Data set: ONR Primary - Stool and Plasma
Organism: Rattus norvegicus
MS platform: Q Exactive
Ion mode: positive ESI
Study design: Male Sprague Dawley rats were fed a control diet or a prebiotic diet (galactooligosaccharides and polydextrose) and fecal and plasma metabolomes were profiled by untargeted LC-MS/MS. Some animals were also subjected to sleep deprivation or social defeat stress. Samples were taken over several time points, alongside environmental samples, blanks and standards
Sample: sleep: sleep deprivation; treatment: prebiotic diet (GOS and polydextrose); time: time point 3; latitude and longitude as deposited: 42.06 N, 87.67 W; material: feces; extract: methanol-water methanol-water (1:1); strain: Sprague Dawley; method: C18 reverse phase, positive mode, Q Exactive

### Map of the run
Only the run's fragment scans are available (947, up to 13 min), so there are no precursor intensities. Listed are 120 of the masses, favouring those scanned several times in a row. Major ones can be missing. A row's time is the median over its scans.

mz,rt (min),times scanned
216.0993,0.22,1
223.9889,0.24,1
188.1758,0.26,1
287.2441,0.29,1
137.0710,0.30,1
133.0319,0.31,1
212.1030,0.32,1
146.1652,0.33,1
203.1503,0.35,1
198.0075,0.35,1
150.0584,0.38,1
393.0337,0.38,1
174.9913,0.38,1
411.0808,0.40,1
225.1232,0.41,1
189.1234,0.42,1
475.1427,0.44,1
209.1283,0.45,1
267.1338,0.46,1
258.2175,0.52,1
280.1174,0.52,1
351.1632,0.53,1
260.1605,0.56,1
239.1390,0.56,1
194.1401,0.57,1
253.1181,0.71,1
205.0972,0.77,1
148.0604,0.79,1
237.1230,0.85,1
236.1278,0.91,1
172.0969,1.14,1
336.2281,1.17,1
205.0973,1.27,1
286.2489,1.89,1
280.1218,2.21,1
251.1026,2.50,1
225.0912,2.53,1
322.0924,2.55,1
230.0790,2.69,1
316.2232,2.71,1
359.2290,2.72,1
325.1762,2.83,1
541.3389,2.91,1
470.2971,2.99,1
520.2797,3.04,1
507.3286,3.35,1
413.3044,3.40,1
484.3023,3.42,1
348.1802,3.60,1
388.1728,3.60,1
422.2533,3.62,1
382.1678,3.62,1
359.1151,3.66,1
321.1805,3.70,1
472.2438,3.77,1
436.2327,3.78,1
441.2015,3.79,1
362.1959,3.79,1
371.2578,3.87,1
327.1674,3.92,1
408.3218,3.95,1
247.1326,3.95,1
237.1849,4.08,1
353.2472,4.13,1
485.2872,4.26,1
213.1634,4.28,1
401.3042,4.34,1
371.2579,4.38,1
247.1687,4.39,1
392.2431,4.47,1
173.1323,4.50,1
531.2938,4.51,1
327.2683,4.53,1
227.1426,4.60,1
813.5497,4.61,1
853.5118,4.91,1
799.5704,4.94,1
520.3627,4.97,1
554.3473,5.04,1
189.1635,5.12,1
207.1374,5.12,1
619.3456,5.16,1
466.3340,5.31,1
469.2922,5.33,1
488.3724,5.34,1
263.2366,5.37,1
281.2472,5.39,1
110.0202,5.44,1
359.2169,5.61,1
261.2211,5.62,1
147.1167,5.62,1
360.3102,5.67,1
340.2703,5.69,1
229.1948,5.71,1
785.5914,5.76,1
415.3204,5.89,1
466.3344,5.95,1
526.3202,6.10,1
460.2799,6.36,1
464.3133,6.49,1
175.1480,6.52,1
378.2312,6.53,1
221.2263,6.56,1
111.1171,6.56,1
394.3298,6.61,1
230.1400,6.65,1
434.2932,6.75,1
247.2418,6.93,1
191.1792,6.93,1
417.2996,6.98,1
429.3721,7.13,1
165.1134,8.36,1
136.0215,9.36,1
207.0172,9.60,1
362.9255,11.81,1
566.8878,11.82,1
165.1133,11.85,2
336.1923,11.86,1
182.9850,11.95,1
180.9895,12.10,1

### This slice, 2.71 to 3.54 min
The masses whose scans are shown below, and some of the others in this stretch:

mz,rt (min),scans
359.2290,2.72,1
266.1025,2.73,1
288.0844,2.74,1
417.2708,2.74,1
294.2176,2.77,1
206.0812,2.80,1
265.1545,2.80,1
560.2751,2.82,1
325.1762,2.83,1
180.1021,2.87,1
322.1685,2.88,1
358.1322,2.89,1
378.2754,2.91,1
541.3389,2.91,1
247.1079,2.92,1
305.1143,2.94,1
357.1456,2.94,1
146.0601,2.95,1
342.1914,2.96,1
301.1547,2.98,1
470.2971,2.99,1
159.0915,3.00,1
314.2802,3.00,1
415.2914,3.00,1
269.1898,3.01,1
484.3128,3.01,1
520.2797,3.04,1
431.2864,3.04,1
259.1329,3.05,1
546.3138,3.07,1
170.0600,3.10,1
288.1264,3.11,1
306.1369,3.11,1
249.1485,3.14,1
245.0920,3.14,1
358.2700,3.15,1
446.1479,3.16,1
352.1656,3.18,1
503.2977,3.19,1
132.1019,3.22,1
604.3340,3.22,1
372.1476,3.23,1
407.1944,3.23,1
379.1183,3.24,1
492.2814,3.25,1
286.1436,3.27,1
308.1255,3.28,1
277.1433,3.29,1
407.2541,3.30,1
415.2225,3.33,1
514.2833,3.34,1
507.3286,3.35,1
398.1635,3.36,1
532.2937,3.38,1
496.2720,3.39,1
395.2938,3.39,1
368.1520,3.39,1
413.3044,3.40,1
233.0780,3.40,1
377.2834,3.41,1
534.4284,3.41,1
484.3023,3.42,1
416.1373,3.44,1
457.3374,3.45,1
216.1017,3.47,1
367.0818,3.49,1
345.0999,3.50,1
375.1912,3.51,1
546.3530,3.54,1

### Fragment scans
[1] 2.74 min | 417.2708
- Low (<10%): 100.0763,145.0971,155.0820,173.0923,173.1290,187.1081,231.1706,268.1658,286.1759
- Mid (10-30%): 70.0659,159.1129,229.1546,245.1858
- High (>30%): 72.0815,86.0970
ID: Likely formula C19H36N4O6 ([M+H]+, ion C19H37N4O6+). Confidence 0.97. Class: Polypeptides.
Possible structures for C19H36N4O6 [M+H]+ (probability): CCC(C)C(NC(=O)C(CC(C)C)NC(=O)C(NC(=O)C(C)N)C(C)O)C(=O)O (in silico) (0.07) | CCC(C)C(NC(=O)C(NC(=O)C(C)N)C(C)O)C(=O)NC(CC(C)C)C(=O)O (in silico) (0.04) | CCC(C)C(NC(=O)C(NC(=O)C(NC(=O)C(C)N)C(C)O)C(C)CC)C(=O)O (in silico) (0.03) | none of these (0.86)
Peaks: 286.1759: C13H24N3O4+ | 268.1658: C13H22N3O3+ | 245.1858: C12H25N2O3+ | 231.1706: C11H23N2O3+ | 229.1546: C11H21N2O3+ | 187.1081: C8H15N2O3+ | 173.1290: C8H17N2O2+ | 173.0923: C7H13N2O3+ | 159.1129: C7H15N2O2+ | 155.0820: C7H11N2O2+ | 145.0971: C6H13N2O2+ | 100.0763: C5H10NO+ | 86.0970: C5H12N+ | 72.0815: C4H10N+ | 70.0659: C4H8N+

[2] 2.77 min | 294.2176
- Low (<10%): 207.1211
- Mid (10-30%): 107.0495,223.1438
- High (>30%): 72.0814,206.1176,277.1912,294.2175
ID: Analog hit: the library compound | NCCCCNCCCNC(=O)C=Cc1ccccc1 | [M+H]+ | delta +18.0106 | +H2O. That gives C16H28N3O2+. Most simply water added: a hydrated form, or a less dehydrated ion of the same compound, position undetermined. Treat the relationship as a lead only.
Peaks: 294.2175: precursor | 277.1912: C16H25N2O2+ (NH3 lost) | 223.1438: C12H19N2O2+ (C4H9N lost) | 206.1176: C12H16NO2+ (C4H12N2 lost) | 72.0814: C4H10N+

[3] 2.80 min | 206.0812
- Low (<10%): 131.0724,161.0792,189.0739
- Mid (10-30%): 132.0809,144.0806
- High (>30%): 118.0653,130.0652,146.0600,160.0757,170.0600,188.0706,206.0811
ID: Level 2: Indolelactic acid | C11H11NO3 | [M+H]+ | O=C(O)C(O)Cc1c[nH]c2ccccc12.
Peaks: 206.0811: precursor | 188.0706: C11H10NO2+ (H2O lost) | 170.0600: C11H8NO+ (2 H2O lost) | 160.0757: C10H10NO+ (CH2O2 lost) | 146.0600: C9H8NO+ (C2H4O2 lost) | 144.0806: C10H10N+ (CH2O3 lost) | 132.0809: C9H10N+ (piece *Cc1c[nH]c2ccccc12) | 130.0652: C9H8N+ indolylmethyl (quinolinium) | 118.0653: C8H8N+ (piece *c1c[nH]c2ccccc12)

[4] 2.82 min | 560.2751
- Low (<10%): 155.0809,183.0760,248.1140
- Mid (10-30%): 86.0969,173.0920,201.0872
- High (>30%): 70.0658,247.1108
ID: The ion is C24H42N5O8S+. Confidence 0.98. Class: Polypeptides.
Peaks: 247.1108: C10H19N2O3S+ | 201.0872: C8H13N2O4+ | 183.0760: C8H11N2O3+ | 173.0920: C7H13N2O3+ | 155.0809: C7H11N2O2+ | 86.0969: C5H12N+ | 70.0658: C4H8N+

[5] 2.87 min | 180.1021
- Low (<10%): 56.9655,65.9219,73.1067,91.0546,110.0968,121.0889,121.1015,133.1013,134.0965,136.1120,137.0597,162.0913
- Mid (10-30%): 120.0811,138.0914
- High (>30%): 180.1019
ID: The ion is C10H14NO2+. Confidence 0.99.
Peaks: 180.1019: precursor | 162.0913: C10H12NO+ (H2O lost) | 138.0914: C8H12NO+ (C2H2O lost) | 137.0597: C8H9O2+ (C2H5N lost) | 136.1120: C9H14N+ (CO2 lost) | 134.0965: C9H12N+ (CH2O2 lost) | 121.1015: C9H13+ (CHNO2 lost) | 121.0889: C8H11N+• | 120.0811: C8H10N+ (C2H4O2 lost) | 110.0968: C7H12N+ (C3H2O2 lost) | 91.0546: C7H7+ (C3H7NO2 lost)

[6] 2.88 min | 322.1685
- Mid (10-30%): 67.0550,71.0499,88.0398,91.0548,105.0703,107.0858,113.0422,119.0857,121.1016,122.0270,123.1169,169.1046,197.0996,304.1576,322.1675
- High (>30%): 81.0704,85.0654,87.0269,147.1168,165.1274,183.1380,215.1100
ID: Likely formula C14H27NO5S ([M+H]+, ion C14H28NO5S+). Confidence 0.99. Class: Carboxylic acids and derivatives.
Peaks: 322.1675: precursor | 304.1576: C14H26NO4S+ (H2O lost) | 215.1100: C11H19O2S+ | 197.0996: C11H17OS+ | 183.1380: C11H19O2+ | 169.1046: C10H17S+ | 165.1274: C11H17O+ | 147.1168: C11H15+ | 123.1169: C9H15+ | 122.0270: C3H8NO2S+ | 121.1016: C9H13+ | 119.0857: C9H11+ | 113.0422: C6H9S+ | 107.0858: C8H11+ | 105.0703: C8H9+ | 91.0548: C7H7+ | 88.0398: C3H6NO2+ | 87.0269: C4H7S+ | 85.0654: C5H9O+ | 81.0704: C6H9+ | 71.0499: C4H7O+ | 67.0550: C5H7+

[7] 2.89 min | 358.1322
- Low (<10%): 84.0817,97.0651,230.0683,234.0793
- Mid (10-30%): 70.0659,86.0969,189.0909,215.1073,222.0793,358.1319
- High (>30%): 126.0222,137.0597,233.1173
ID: Likely formula C16H23NO6S ([M+H]+, ion C16H24NO6S+). Confidence 0.90.
Possible structures for C16H23NO6S [M+H]+ (probability): Cc1cc(O)cc2c1OC(C)(CCC(=O)NCCS(=O)(=O)O)CC2 (in silico) (0.18) | none of these (0.82)
Peaks: 358.1319: precursor | 234.0793: C9H16NO4S+ | 233.1173: C14H17O3+ | 222.0793: C8H16NO4S+ | 215.1073: C14H15O2+ | 189.0909: C12H13O2+ | 137.0597: C8H9O2+ | 126.0222: C2H8NO3S+ | 97.0651: C6H9O+ | 86.0969: C5H12N+ | 84.0817: C5H10N+ | 70.0659: C4H8N+

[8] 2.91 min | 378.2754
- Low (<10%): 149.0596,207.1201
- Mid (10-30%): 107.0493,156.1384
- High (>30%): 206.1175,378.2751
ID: Likely formula C21H35N3O3 ([M+H]+, ion C21H36N3O3+). Confidence 0.84. Class: Phenols.
Possible structures for C21H35N3O3 [M+H]+ (probability): CCCCC(=O)NCCCCNCCCNC(=O)CCc1ccc(O)cc1 (in silico) (0.14) | none of these (0.86)
Peaks: 378.2751: precursor | 206.1175: C12H16NO2+ | 156.1384: C9H18NO+ | 149.0596: C9H9O2+ | 107.0493: C7H7O+

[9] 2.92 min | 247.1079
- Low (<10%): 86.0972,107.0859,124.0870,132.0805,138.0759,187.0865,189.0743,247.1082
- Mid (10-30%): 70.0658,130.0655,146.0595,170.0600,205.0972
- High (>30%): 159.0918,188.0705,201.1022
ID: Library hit: N-Acetyltryptophan; C13H14N2O3; [M+H]+; CC(=O)NC(Cc1c[nH]c2ccccc12)C(=O)O. Class: Organic acids and derivatives > Carboxylic acids and derivatives.
Peaks: 247.1082: precursor | 205.0972: C11H13N2O2+ (C2H2O lost) | 201.1022: C12H13N2O+ (CH2O2 lost) | 188.0705: C11H10NO2+ (piece *C(Cc1c[nH]c2ccccc12)C(=O)O) | 187.0865: C11H11N2O+ (C2H4O2 lost) | 170.0600: C11H8NO+ (C2H7NO2 lost) | 159.0918: C10H11N2+ tryptophan immonium | 146.0595: C9H8NO+ | 132.0805: C9H10N+ (piece *Cc1c[nH]c2ccccc12) | 130.0655: C9H8N+ indolylmethyl (quinolinium)

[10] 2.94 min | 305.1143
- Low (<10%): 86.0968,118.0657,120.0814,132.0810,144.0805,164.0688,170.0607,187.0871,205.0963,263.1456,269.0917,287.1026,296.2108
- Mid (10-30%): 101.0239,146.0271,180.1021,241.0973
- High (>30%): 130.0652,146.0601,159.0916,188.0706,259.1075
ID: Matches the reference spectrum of 2-(3-carboxypropanoylamino)-3-indol-3-ylpropanoic acid. Formula C15H16N2O5, ion [M+H]+, structure C(CC(O)=NC(Cc1c[nH]c2ccccc12)C(=O)O)C(=O)O. Belongs to Carboxylic acids and derivatives.
Peaks: 287.1026: C15H15N2O4+ (H2O lost) | 269.0917: C15H13N2O3+ (2 H2O lost) | 259.1075: C14H15N2O3+ (CH2O2 lost) | 241.0973: C14H13N2O2+ (CH2O2 + H2O lost) | 188.0706: C11H10NO2+ (piece *C(Cc1c[nH]c2ccccc12)C(=O)O) | 187.0871: C11H11N2O+ | 170.0607: C11H8NO+ | 159.0916: C10H11N2+ tryptophan immonium | 146.0601: C9H8NO+ | 144.0805: C10H10N+ | 132.0810: C9H10N+ (piece *Cc1c[nH]c2ccccc12) | 130.0652: C9H8N+ indolylmethyl (quinolinium) | 118.0657: C8H8N+ (piece *c1c[nH]c2ccccc12) | 101.0239: C4H5O3+

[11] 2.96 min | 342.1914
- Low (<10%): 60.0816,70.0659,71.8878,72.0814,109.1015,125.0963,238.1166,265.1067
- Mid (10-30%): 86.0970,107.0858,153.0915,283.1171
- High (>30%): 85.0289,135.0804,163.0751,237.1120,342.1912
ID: [M+H]+ of CAR 10:3;O2, C17H27NO6 (rule-based lipid annotation).
Peaks: 342.1912: precursor | 283.1171: C14H19O6+ (C3H9N lost) | 265.1067: C14H17O5+ | 237.1120: C13H17O4+ | 163.0751: C10H11O2+ | 153.0915: C9H13O2+ | 135.0804: C9H11O+ | 125.0963: C8H13O+ | 109.1015: C8H13+ | 107.0858: C8H11+ | 86.0970: C5H12N+ | 85.0289: C4H5O2+ | 72.0814: C4H10N+ | 70.0659: C4H8N+ | 60.0816: C3H10N+

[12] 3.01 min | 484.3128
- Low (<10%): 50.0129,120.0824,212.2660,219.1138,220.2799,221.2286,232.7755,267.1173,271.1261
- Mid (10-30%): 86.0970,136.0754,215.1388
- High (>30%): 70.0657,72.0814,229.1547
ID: Likely formula C23H41N5O6 ([M+H]+, ion C23H42N5O6+). Confidence 0.96.
Peaks: 229.1547: C11H21N2O3+ | 219.1138: C12H15N2O2+ | 215.1388: C10H19N2O3+ | 136.0754: C8H10NO+ | 86.0970: C5H12N+ | 72.0814: C4H10N+ | 70.0657: C4H8N+

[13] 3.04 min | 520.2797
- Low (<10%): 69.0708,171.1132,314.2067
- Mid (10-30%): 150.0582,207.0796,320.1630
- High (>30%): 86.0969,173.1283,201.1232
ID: Likely formula C22H41N5O7S ([M+H]+, ion C22H42N5O7S+). Confidence 0.99. Class: Polypeptides.
Peaks: 320.1630: C13H26N3O4S+ | 207.0796: C7H15N2O3S+ | 201.1232: C9H17N2O3+ | 173.1283: C8H17N2O2+ | 171.1132: C8H15N2O2+ | 150.0582: C5H12NO2S+ | 86.0969: C5H12N+ | 69.0708: C5H9+

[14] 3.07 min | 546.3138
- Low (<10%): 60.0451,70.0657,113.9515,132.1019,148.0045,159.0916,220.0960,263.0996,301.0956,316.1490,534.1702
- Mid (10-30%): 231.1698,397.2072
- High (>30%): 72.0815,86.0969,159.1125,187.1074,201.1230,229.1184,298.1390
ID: Likely formula C24H43N5O9 ([M+H]+, ion C24H44N5O9+). Confidence 0.99.
Peaks: 397.2072: C18H29N4O6+ | 298.1390: C13H20N3O5+ | 263.0996: C8H15N4O6+ | 231.1698: C11H23N2O3+ | 229.1184: C10H17N2O4+ | 201.1230: C9H17N2O3+ | 187.1074: C8H15N2O3+ | 159.1125: C7H15N2O2+ | 159.0916: C10H11N2+ | 132.1019: C6H14NO2+ | 86.0969: C5H12N+ | 72.0815: C4H10N+ | 70.0657: C4H8N+ | 60.0451: C2H6NO+

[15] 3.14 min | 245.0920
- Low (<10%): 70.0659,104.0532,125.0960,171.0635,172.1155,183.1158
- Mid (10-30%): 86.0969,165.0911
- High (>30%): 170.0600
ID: Likely formula C13H12N2O3 ([M+H]+, ion C13H13N2O3+). Confidence 0.73.
Possible structures for C13H12N2O3 [M+H]+ (probability): Indolyl-3-acryloylglycine, O=C(O)CNC(=O)C=Cc1c[nH]c2ccccc12 (0.29) | none of these (0.71)
Peaks: 170.0600: C11H8NO+ (C2H5NO2 lost) | 70.0659: C4H8N+

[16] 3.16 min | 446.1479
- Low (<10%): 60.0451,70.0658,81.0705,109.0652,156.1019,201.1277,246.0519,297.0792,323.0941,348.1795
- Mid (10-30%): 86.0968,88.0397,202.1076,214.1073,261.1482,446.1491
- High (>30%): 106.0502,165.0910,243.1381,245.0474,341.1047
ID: Candidate ion formulas, none certain: C19H28NO9S+, score 0.85; C21H25N3O6P+, score 0.08. Under C19H28NO9S+: assigned ions: 348.1795 C19H26NO5+, 341.1047 C16H21O6S+, 323.0941 C16H19O5S+, 297.0792 C14H17O5S+, 261.1482 C16H21O3+, 243.1381 C16H19O2+, 214.1073 C10H16NO4+, 202.1076 C9H16NO4+, 201.1277 C14H17O+, 165.0910 C10H13O2+, 156.1019 C8H14NO2+, 109.0652 C7H9O+, 81.0705 C6H9+.

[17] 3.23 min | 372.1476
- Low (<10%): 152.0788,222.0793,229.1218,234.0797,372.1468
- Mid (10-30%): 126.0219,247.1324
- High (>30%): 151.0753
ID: Likely formula C17H25NO6S ([M+H]+, ion C17H26NO6S+). Confidence 0.99. Class: Benzopyrans.
Possible structures for C17H25NO6S [M+H]+ (probability): Cc1c(O)cc2c(c1C)OC(C)(CCC(=O)NCCS(=O)(=O)O)CC2 (in silico) (0.20) | none of these (0.80)
Peaks: 372.1468: precursor | 247.1324: C15H19O3+ | 234.0797: C9H16NO4S+ | 229.1218: C15H17O2+ | 222.0793: C8H16NO4S+ | 151.0753: C9H11O2+ | 126.0219: C2H8NO3S+

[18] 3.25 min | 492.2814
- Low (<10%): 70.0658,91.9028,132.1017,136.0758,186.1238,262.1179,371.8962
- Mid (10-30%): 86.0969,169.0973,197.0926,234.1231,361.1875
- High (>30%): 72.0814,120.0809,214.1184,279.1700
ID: Likely formula C24H37N5O6 ([M+H]+, ion C24H38N5O6+). Confidence 0.99. Class: Polypeptides.
Peaks: 361.1875: C18H25N4O4+ | 279.1700: C15H23N2O3+ | 262.1179: C13H16N3O3+ | 234.1231: C12H16N3O2+ | 214.1184: C9H16N3O3+ | 197.0926: C9H13N2O3+ | 186.1238: C8H16N3O2+ | 169.0973: C8H13N2O2+ | 136.0758: C8H10NO+ | 132.1017: C6H14NO2+ | 120.0809: C8H10N+ | 86.0969: C5H12N+ | 72.0814: C4H10N+ | 70.0658: C4H8N+

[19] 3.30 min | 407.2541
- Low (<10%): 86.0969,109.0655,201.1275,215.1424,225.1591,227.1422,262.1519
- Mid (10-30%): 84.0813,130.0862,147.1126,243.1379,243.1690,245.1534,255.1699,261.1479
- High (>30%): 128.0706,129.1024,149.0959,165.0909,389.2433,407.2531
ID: Likely formula C22H34N2O5 ([M+H]+, ion C22H35N2O5+). Confidence 0.83.
Possible structures for C22H34N2O5 [M+H]+ (probability): Cc1c(C)c2c(c(C)c1O)CCC(C)(CCC(=O)NC(CCCCN)C(=O)O)O2 (in silico) (0.08) | Cc1c(C)c2c(c(C)c1O)CCC(C)(CCC(=O)NCCCCC(N)C(=O)O)O2 (in silico) (0.07) | none of these (0.85)
Peaks: 407.2531: precursor | 389.2433: C22H33N2O4+ (H2O lost) | 261.1479: C16H21O3+ | 255.1699: C13H23N2O3+ | 245.1534: C16H21O2+ | 243.1379: C16H19O2+ | 225.1591: C12H21N2O2+ | 215.1424: C15H19O+ | 201.1275: C14H17O+ | 165.0909: C10H13O2+ | 149.0959: C10H13O+ | 147.1126: C6H15N2O2+ | 130.0862: C6H12NO2+ | 129.1024: C6H13N2O+ | 128.0706: C6H10NO2+ | 109.0655: C7H9O+ | 86.0969: C5H12N+ | 84.0813: C5H10N+

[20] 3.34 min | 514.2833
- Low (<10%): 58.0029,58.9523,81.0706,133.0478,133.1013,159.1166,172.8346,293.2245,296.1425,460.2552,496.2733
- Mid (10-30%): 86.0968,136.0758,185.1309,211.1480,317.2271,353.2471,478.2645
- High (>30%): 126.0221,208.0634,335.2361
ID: Likely formula C26H43NO7S ([M+H]+, ion C26H44NO7S+). Confidence 0.91. Class: Steroids and steroid derivatives.
Possible structures for C26H43NO7S [M+H]+ (probability): CC(CCC(=O)NCCS(=O)(=O)O)C1CCC2C3C(=O)C(O)C4CC(O)CCC4(C)C3CCC12C (in silico) (0.11) | 7-oxo-taurodeoxycholate, CC(CCC(=O)NCCS(=O)(=O)O)C1CCC2C3C(=O)CC4CC(O)CCC4(C)C3CC(O)C12C (0.06) | none of these (0.83)
Peaks: 496.2733: C26H42NO6S+ (H2O lost) | 478.2645: C26H40NO5S+ (2 H2O lost) | 353.2471: C24H33O2+ | 335.2361: C24H31O+ | 317.2271: C24H29+ | 211.1480: C16H19+ | 208.0634: C7H14NO4S+ | 159.1166: C12H15+ | 136.0758: C8H10NO+ | 133.1013: C10H13+ | 126.0221: C2H8NO3S+ | 86.0968: C5H12N+ | 81.0706: C6H9+

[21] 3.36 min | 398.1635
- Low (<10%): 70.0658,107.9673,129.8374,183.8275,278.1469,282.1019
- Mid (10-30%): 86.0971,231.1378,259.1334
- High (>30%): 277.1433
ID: By mass alone: 86.0971 C5H12N+, 70.0658 C4H8N+. Candidate ion formulas, none certain: C19H28NO6S+, score 0.42.

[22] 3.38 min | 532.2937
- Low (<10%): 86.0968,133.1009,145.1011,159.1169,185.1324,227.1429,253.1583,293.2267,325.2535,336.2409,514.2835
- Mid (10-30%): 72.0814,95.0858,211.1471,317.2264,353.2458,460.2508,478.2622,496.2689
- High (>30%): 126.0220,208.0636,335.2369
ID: Likely formula C26H45NO8S ([M+H]+, ion C26H46NO8S+). Confidence 0.95. Class: Steroids and steroid derivatives.
Possible structures for C26H45NO8S [M+H]+ (probability): CC(CCC(=O)NCCS(=O)(=O)O)C1C(O)CC2C3C(O)C(O)C4CC(O)CCC4(C)C3CCC21C (in silico) (0.09) | CC(CCC(=O)NCCS(=O)(=O)O)C1CCC2C3C(O)CC4C(O)C(O)CCC4(C)C3CC(O)C12C (0.07) | CC(CCC(=O)NCCS(=O)(=O)O)C1CCC2(O)C3C(O)CC4CC(O)CC(O)C4(C)C3CCC12C (0.07) | none of these (0.77)
Peaks: 514.2835: C26H44NO7S+ (H2O lost) | 478.2622: C26H40NO5S+ (3 H2O lost) | 460.2508: C26H38NO4S+ | 335.2369: C24H31O+ | 325.2535: C23H33O+ | 317.2264: C24H29+ | 253.1583: C18H21O+ | 227.1429: C16H19O+ | 208.0636: C7H14NO4S+ | 185.1324: C14H17+ | 159.1169: C12H15+ | 145.1011: C11H13+ | 133.1009: C10H13+ | 126.0220: C2H8NO3S+ | 95.0858: C7H11+ | 86.0968: C5H12N+ | 72.0814: C4H10N+

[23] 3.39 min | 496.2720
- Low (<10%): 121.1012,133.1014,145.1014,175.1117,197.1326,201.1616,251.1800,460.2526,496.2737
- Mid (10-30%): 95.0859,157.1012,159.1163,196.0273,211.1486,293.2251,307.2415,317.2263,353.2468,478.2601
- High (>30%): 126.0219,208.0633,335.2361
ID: Appears at about the same time as scan 20, and the two masses fit one molecule, C26H43NO7S, as [M+H]+ there and [M+H-H2O]+ here. That would make the ion C26H42NO6S+.
Peaks: 496.2737: precursor | 460.2526: C26H38NO4S+ (2 H2O lost) | 353.2468: C24H33O2+ | 335.2361: C24H31O+ | 317.2263: C24H29+ | 307.2415: C23H31+ | 251.1800: C19H23+ | 211.1486: C16H19+ | 208.0633: C7H14NO4S+ | 197.1326: C15H17+ | 196.0273: C5H10NO5S+ | 175.1117: C12H15O+ | 159.1163: C12H15+ | 157.1012: C12H13+ | 145.1014: C11H13+ | 133.1014: C10H13+ | 126.0219: C2H8NO3S+ | 121.1012: C9H13+ | 95.0859: C7H11+

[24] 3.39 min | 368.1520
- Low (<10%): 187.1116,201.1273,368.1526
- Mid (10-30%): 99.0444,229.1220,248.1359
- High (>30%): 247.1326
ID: The ion is C18H26NO5S+. Confidence 0.97.
Peaks: 368.1526: precursor | 247.1326: C15H19O3+ | 229.1220: C15H17O2+ | 201.1273: C14H17O+ | 187.1116: C13H15O+ | 99.0444: C5H7O2+

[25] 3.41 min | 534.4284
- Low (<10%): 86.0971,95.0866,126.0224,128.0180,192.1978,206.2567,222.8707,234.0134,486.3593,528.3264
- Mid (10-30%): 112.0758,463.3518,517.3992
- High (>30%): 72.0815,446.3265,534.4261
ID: Likely formula C31H55N3O4 ([M+H]+, ion C31H56N3O4+). Confidence 0.93. Class: Steroids and steroid derivatives.
Possible structures for C31H55N3O4 [M+H]+ (probability): CC(CCC(=O)NCCCNCCCCN)C1CCC2C3C(=O)C(O)C4CC(O)CCC4(C)C3CCC12C (in silico) (0.13) | CC(CCC(=O)NCCCNCCCCN)C1CCC2C3C(O)CC4CC(O)CCC4(C)C3CC(=O)C12C (in silico) (0.04) | none of these (0.83)
Peaks: 534.4261: precursor | 517.3992: C31H53N2O4+ (NH3 lost) | 463.3518: C27H47N2O4+ (C4H9N lost) | 446.3265: C27H44NO4+ (C4H12N2 lost) | 112.0758: C6H10NO+ | 95.0866: C7H11+ | 86.0971: C5H12N+ | 72.0815: C4H10N+

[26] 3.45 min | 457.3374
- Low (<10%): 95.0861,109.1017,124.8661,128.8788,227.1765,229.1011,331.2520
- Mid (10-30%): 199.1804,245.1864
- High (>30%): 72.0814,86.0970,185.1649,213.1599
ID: Likely formula C23H44N4O5 ([M+H]+, ion C23H45N4O5+). Confidence 0.97.
Peaks: 245.1864: C12H25N2O3+ | 229.1011: C18H13+ | 227.1765: C12H23N2O2+ | 213.1599: C11H21N2O2+ | 199.1804: C11H23N2O+ | 185.1649: C10H21N2O+ | 109.1017: C8H13+ | 95.0861: C7H11+ | 86.0970: C5H12N+ | 72.0814: C4H10N+

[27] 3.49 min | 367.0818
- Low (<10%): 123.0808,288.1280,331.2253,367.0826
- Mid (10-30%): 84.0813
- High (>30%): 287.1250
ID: Losses from the precursor: SO3 to 287.1250. By mass alone: 84.0813 C5H10N+.

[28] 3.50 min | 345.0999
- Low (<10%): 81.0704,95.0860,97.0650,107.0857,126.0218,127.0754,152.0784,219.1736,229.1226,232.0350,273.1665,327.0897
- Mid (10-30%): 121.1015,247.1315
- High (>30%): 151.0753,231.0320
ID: [M+H]+ of C15H20O7S; best candidate, uncertain: gamma-CEHC sulfate, Cc1c(OS(=O)(=O)O)cc2c(c1C)OC(C)(CCC(=O)O)CC2. Confidence 0.62.
Possible structures for C15H20O7S [M+H]+ (probability): gamma-CEHC sulfate, Cc1c(OS(=O)(=O)O)cc2c(c1C)OC(C)(CCC(=O)O)CC2 (0.62) | none of these (0.38)
Peaks: 327.0897: C15H19O6S+ (H2O lost) | 231.0320: C9H11O5S+ | 151.0753: C9H11O2+ | 127.0754: C7H11O2+ | 121.1015: C9H13+ | 107.0857: C8H11+ | 97.0650: C6H9O+ | 95.0860: C7H11+ | 81.0704: C6H9+

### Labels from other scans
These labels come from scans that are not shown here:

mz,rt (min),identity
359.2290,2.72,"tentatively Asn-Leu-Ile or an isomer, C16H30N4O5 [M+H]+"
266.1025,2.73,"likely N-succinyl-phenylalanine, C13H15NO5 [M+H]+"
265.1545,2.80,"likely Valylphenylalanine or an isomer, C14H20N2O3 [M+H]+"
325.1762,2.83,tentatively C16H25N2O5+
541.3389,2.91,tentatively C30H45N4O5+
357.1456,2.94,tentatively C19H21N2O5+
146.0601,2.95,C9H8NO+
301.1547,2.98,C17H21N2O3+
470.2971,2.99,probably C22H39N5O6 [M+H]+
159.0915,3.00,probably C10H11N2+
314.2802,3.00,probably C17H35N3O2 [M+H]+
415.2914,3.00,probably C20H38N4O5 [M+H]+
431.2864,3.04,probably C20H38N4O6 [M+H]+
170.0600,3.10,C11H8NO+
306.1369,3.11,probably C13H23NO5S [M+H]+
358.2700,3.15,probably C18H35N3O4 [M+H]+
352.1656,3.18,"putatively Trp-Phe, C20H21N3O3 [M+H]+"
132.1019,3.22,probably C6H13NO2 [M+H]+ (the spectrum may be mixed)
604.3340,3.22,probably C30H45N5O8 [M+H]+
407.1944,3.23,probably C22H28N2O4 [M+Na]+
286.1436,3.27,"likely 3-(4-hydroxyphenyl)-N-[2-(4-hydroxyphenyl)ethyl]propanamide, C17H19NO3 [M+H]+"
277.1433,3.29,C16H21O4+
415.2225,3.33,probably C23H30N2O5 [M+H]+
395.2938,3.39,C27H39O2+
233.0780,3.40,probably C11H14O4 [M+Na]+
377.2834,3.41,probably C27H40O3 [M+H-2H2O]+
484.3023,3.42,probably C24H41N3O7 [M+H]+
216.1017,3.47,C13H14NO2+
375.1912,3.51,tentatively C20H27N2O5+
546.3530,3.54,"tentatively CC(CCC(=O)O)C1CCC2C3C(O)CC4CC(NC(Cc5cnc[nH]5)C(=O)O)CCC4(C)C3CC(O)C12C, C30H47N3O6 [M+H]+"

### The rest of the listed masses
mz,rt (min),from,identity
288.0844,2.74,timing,probably [M+Na]+ of the molecule that gives 266.1025 (likely N-succinyl-phenylalanine)
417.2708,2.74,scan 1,probably C19H36N4O6 [M+H]+
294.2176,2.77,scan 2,C16H28N3O2+
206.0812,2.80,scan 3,"putatively Indolelactic acid, C11H11NO3 [M+H]+"
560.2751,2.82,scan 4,C24H42N5O8S+
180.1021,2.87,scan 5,C10H14NO2+
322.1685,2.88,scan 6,probably C14H27NO5S [M+H]+
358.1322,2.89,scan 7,probably C16H23NO6S [M+H]+
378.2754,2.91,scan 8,probably C21H35N3O3 [M+H]+
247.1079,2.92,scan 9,"putatively N-Acetyltryptophan, C13H14N2O3 [M+H]+"
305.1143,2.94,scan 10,"putatively 2-(3-carboxypropanoylamino)-3-indol-3-ylpropanoic acid, C15H16N2O5 [M+H]+"
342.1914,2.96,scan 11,"CAR 10:3;O2, C17H27NO6 [M+H]+"
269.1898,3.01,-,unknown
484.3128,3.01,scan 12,probably C23H41N5O6 [M+H]+
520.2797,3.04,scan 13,probably C22H41N5O7S [M+H]+
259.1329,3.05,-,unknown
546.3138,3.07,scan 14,probably C24H43N5O9 [M+H]+
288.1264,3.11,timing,probably [M+H-H2O]+ of the molecule that gives 306.1369 (C13H23NO5S)
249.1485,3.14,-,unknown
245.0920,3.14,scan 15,probably C13H12N2O3 [M+H]+
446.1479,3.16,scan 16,unknown
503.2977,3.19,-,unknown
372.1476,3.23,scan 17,probably C17H25NO6S [M+H]+
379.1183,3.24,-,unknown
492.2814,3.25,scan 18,probably C24H37N5O6 [M+H]+
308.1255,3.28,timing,probably [M+Na]+ of the molecule that gives 286.1436 (C17H19NO3)
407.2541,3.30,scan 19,probably C22H34N2O5 [M+H]+
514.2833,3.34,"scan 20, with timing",probably [M+H-H2O]+ of the molecule that gives 532.2937 (C26H45NO8S)
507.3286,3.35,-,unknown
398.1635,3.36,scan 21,unknown
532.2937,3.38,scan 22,probably C26H45NO8S [M+H]+
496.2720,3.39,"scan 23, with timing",probably [M+H-2H2O]+ of the molecule that gives 532.2937 (C26H45NO8S)
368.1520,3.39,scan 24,C18H26NO5S+
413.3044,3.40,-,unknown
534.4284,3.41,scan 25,probably C31H55N3O4 [M+H]+
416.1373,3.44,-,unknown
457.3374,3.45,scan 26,probably C23H44N4O5 [M+H]+
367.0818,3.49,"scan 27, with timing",probably [M+Na]+ of the molecule that gives 345.0999 (tentatively gamma-CEHC sulfate)
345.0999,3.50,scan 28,"tentatively gamma-CEHC sulfate, C15H20O7S [M+H]+"

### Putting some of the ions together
- At 2.73 min, 2 masses probably come from one molecule, likely N-succinyl-phenylalanine (C13H15NO5): 266.1025 [M+H]+ and 288.0844 [M+Na]+.
- At 3.11 min, 2 masses probably come from one molecule, C13H23NO5S: 306.1369 [M+H]+ and 288.1264 [M+H-H2O]+.
- At 3.27 min, 2 masses probably come from one molecule, likely 3-(4-hydroxyphenyl)-N-[2-(4-hydroxyphenyl)ethyl]propanamide (C17H19NO3): 286.1436 [M+H]+ and 308.1255 [M+Na]+.
- At 3.38 min, 3 masses probably come from one molecule, C26H45NO8S: 532.2937 [M+H]+, 514.2833 [M+H-H2O]+ and 496.2720 [M+H-2H2O]+.
- At 3.50 min, 2 masses probably come from one molecule, tentatively gamma-CEHC sulfate (C15H20O7S): 345.0999 [M+H]+ and 367.0818 [M+Na]+.